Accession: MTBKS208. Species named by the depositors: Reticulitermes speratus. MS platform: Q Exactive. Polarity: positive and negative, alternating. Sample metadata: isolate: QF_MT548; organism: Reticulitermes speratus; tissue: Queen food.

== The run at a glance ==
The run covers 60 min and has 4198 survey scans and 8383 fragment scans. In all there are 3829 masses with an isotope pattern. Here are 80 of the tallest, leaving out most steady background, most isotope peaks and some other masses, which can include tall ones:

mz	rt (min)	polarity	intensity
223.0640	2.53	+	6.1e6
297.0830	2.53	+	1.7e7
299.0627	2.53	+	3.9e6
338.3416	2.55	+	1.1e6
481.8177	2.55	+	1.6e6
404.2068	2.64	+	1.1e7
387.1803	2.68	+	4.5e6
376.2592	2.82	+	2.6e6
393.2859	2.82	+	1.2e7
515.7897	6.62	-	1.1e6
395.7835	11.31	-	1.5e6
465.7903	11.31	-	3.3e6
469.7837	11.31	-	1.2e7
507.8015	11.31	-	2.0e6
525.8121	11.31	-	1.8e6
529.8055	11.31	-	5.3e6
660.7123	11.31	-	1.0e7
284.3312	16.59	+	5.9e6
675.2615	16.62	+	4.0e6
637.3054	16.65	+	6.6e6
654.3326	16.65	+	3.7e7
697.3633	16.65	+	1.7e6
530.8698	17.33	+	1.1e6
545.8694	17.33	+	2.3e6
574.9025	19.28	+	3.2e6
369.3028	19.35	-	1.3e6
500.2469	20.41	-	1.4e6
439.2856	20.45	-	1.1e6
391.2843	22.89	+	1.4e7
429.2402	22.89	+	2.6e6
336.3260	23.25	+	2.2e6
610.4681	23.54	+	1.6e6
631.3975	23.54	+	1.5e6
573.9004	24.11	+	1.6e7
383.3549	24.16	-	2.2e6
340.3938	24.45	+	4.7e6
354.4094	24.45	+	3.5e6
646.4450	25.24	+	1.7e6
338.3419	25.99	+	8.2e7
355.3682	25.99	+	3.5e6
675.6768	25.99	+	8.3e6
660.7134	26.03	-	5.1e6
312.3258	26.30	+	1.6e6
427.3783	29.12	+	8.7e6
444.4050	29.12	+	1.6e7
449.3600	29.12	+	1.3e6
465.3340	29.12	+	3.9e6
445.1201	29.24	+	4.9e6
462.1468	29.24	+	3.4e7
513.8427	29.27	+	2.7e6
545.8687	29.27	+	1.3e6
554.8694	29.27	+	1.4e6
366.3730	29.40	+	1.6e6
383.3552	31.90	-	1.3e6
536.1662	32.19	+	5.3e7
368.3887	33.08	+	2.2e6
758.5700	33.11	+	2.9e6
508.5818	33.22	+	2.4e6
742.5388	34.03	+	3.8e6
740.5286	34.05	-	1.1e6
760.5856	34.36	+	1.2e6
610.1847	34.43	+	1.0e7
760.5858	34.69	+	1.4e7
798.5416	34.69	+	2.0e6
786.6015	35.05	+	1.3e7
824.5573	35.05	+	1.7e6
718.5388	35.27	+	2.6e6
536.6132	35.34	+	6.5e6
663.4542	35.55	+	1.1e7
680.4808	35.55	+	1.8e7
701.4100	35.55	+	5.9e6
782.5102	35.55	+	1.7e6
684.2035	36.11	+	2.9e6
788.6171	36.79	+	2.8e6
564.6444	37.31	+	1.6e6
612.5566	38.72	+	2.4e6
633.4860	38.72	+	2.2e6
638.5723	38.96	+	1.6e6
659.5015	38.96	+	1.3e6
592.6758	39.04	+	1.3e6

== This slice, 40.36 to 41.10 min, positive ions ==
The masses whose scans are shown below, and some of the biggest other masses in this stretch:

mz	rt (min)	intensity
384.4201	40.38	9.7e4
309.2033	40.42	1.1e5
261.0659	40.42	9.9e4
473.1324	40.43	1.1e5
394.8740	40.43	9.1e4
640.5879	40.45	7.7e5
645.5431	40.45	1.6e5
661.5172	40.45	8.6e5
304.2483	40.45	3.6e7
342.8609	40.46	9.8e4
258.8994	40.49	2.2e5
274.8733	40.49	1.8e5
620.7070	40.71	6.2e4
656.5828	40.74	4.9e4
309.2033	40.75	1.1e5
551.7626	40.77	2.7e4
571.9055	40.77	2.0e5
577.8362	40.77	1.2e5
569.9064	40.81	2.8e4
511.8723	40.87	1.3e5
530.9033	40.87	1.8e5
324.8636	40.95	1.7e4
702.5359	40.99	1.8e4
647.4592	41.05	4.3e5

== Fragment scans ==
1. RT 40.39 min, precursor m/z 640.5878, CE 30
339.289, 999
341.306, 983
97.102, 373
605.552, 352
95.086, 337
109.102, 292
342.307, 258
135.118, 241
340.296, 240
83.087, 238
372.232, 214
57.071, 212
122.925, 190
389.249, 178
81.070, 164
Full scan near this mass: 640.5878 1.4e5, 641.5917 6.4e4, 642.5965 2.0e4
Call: Assigned product ions: 605.552 C39H73O4+, 341.306 C21H41O3+, 97.102 C7H13+, 95.086 C7H11+. [M+NH4]+ of DG 18:0_18:1, C39H74O5 (rule-based lipid annotation).

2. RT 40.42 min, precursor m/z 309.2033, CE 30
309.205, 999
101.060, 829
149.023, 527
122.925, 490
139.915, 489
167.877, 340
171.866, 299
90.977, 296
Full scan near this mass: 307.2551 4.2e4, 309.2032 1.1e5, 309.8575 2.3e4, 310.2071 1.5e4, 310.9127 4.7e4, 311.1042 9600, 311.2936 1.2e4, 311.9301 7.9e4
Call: Tentative composition C16H30NaO4+. Another ion of the same compound would help confirm this.

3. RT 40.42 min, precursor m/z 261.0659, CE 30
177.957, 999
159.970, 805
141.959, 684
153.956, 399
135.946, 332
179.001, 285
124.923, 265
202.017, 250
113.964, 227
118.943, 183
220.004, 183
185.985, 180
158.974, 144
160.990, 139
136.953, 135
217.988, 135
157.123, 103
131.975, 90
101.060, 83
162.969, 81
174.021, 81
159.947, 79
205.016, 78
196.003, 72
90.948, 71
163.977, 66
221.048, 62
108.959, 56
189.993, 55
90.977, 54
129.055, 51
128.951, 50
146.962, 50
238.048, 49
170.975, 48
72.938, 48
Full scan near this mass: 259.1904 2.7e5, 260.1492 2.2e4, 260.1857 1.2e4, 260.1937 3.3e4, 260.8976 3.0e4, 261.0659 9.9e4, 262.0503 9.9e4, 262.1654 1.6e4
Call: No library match. Formula: undetermined.

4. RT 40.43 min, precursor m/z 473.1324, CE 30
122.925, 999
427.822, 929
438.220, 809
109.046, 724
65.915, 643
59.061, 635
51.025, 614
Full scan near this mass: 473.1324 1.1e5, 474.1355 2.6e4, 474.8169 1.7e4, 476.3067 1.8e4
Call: Composition C21H26KN2O8+; not identified further. Another ion of the same compound would help confirm this. Much of the strong signal is not assigned to this ion.

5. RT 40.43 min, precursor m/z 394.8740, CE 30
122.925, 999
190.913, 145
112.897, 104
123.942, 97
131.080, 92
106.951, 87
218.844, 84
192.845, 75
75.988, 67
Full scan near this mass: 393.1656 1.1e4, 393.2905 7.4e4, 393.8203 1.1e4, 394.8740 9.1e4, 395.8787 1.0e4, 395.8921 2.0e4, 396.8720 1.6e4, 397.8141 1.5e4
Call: Likely inorganic or metal-containing ion. Estimated probability 0.80.

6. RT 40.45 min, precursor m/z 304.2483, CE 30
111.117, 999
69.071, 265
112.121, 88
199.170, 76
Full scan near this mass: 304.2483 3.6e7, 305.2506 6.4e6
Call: [M+NH4]+ of C16H30O4, probably 2,2,4-Trimethyl-1,3-pentadienol diisobutyrate, CC(C)C(=O)OCC(C)(C)C(OC(=O)C(C)C)C(C)C. Estimated probability 0.87.
Possible structures for C16H30O4 [M+NH4]+ (probability):
2,2,4-Trimethyl-1,3-pentadienol diisobutyrate, CC(C)C(=O)OCC(C)(C)C(OC(=O)C(C)C)C(C)C (0.87)
(3-butanoyloxy-2,2,4-trimethylpentyl) butanoate, CCCC(=O)OCC(C)(C)C(OC(=O)CCC)C(C)C (0.04)
other (0.09)

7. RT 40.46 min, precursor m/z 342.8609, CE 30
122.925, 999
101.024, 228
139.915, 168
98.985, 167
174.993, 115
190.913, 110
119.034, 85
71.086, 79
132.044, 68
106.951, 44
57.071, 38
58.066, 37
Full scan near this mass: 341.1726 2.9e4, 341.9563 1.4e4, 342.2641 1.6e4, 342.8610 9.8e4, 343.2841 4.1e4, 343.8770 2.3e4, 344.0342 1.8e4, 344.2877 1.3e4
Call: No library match. Formula: undetermined.

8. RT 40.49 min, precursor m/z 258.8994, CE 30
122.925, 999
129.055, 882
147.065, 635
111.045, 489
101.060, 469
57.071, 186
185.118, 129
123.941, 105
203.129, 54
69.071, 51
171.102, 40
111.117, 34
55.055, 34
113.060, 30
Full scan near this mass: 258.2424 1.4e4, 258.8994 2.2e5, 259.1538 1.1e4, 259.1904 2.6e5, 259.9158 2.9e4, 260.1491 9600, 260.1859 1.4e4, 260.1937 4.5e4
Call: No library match. Formula: undetermined. The spectrum may be mixed.

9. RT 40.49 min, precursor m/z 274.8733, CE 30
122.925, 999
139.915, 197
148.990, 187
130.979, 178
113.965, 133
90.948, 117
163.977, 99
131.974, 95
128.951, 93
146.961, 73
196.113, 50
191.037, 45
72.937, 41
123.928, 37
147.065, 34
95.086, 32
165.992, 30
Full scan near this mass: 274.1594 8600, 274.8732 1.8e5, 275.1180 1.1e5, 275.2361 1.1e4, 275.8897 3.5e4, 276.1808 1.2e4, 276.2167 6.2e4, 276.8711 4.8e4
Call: Likely inorganic or metal-containing ion. Estimated probability 0.80.

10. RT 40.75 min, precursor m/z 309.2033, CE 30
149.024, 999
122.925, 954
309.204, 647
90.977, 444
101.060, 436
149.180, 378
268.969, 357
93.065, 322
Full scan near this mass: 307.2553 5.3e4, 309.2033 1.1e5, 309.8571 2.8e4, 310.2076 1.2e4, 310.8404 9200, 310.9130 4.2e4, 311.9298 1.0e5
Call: Tentative composition C16H30NaO4+. Another ion of the same compound would help confirm this. Much of the strong signal is not assigned to this ion.

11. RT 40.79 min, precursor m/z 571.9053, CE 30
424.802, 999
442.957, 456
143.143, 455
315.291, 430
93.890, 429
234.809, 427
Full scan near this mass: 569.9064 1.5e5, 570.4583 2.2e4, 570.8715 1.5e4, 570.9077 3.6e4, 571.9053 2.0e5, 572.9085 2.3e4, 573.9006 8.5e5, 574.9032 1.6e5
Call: Likely inorganic or metal-containing ion. Estimated probability 0.65.

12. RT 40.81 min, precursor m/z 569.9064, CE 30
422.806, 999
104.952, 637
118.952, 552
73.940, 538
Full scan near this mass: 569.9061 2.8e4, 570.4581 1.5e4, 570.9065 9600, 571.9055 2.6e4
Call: Likely inorganic or metal-containing ion. Estimated probability 0.65.

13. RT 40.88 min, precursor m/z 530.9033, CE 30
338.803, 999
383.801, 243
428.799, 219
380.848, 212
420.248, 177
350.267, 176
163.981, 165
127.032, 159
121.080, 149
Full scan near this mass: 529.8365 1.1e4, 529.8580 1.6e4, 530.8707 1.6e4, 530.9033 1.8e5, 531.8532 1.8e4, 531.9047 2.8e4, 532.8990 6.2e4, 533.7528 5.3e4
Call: Likely inorganic or metal-containing ion. Estimated probability 0.65.

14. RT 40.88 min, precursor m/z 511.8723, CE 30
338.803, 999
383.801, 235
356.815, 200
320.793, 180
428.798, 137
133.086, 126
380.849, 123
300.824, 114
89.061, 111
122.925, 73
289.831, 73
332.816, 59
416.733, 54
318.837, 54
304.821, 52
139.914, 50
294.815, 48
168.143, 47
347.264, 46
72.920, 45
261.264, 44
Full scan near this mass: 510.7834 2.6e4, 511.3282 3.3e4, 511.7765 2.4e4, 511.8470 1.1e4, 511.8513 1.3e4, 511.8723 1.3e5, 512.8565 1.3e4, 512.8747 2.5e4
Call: Likely inorganic or metal-containing ion. Estimated probability 0.80.

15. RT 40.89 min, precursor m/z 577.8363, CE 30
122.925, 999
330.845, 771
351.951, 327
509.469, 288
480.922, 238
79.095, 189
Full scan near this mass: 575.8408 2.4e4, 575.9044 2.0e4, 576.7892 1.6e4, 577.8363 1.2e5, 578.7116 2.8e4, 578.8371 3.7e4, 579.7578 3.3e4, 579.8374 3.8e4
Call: Likely inorganic or metal-containing ion. Estimated probability 0.65.

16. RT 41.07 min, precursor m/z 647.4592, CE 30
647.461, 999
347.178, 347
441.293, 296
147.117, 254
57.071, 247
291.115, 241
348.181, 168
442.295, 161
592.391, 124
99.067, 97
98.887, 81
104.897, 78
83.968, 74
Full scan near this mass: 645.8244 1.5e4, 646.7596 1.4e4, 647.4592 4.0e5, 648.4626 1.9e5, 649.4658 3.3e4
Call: Fragments: 347.178 C20H28O3P+, 291.115 C16H20O3P+, 147.117 C11H15+, 57.071 C4H9+. C42H64O3P+; most likely C42H63O3P as [M+H]+. No structure assigned. Estimated probability 0.93.

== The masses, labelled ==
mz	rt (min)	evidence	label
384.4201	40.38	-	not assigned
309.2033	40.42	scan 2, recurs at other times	tentatively C16H30NaO4+ (perhaps background, or a peak's tail)
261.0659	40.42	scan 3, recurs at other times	not assigned (perhaps background, or a peak's tail)
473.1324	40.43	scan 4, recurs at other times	probably C21H26KN2O8+ (the spectrum may be mixed) (perhaps background, or a peak's tail)
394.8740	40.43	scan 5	probably an inorganic or metal-containing ion
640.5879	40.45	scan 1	DG 18:0_18:1, C39H74O5 [M+NH4]+
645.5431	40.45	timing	probably [M+Na]+ of the molecule that gives 640.5879 (DG 18:0_18:1)
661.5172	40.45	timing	probably [M+K]+ of the molecule that gives 640.5879 (DG 18:0_18:1)
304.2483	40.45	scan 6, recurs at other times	likely 2,2,4-Trimethyl-1,3-pentadienol diisobutyrate, C16H30O4 [M+NH4]+, usually a lab contaminant (perhaps background, or a peak's tail)
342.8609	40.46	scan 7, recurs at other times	not assigned (perhaps background, or a peak's tail)
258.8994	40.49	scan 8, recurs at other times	not assigned (perhaps background, or a peak's tail)
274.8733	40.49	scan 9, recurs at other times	probably an inorganic or metal-containing ion (perhaps background, or a peak's tail)
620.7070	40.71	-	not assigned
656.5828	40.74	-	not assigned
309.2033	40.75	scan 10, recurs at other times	tentatively C16H30NaO4+ (the spectrum may be mixed) (perhaps background, or a peak's tail)
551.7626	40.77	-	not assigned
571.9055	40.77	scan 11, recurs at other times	probably an inorganic or metal-containing ion (perhaps background, or a peak's tail)
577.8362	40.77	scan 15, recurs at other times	probably an inorganic or metal-containing ion (perhaps background, or a peak's tail)
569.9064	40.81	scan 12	probably an inorganic or metal-containing ion
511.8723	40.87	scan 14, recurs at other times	probably an inorganic or metal-containing ion (perhaps background, or a peak's tail)
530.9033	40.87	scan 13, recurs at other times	probably an inorganic or metal-containing ion (perhaps background, or a peak's tail)
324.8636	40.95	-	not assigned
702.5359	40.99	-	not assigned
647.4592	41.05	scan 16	probably C42H63O3P [M+H]+

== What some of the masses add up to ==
- At 40.45 min, 3 masses probably come from one molecule, DG 18:0_18:1 (C39H74O5): 640.5879 [M+NH4]+, 645.5431 [M+Na]+ and 661.5172 [M+K]+.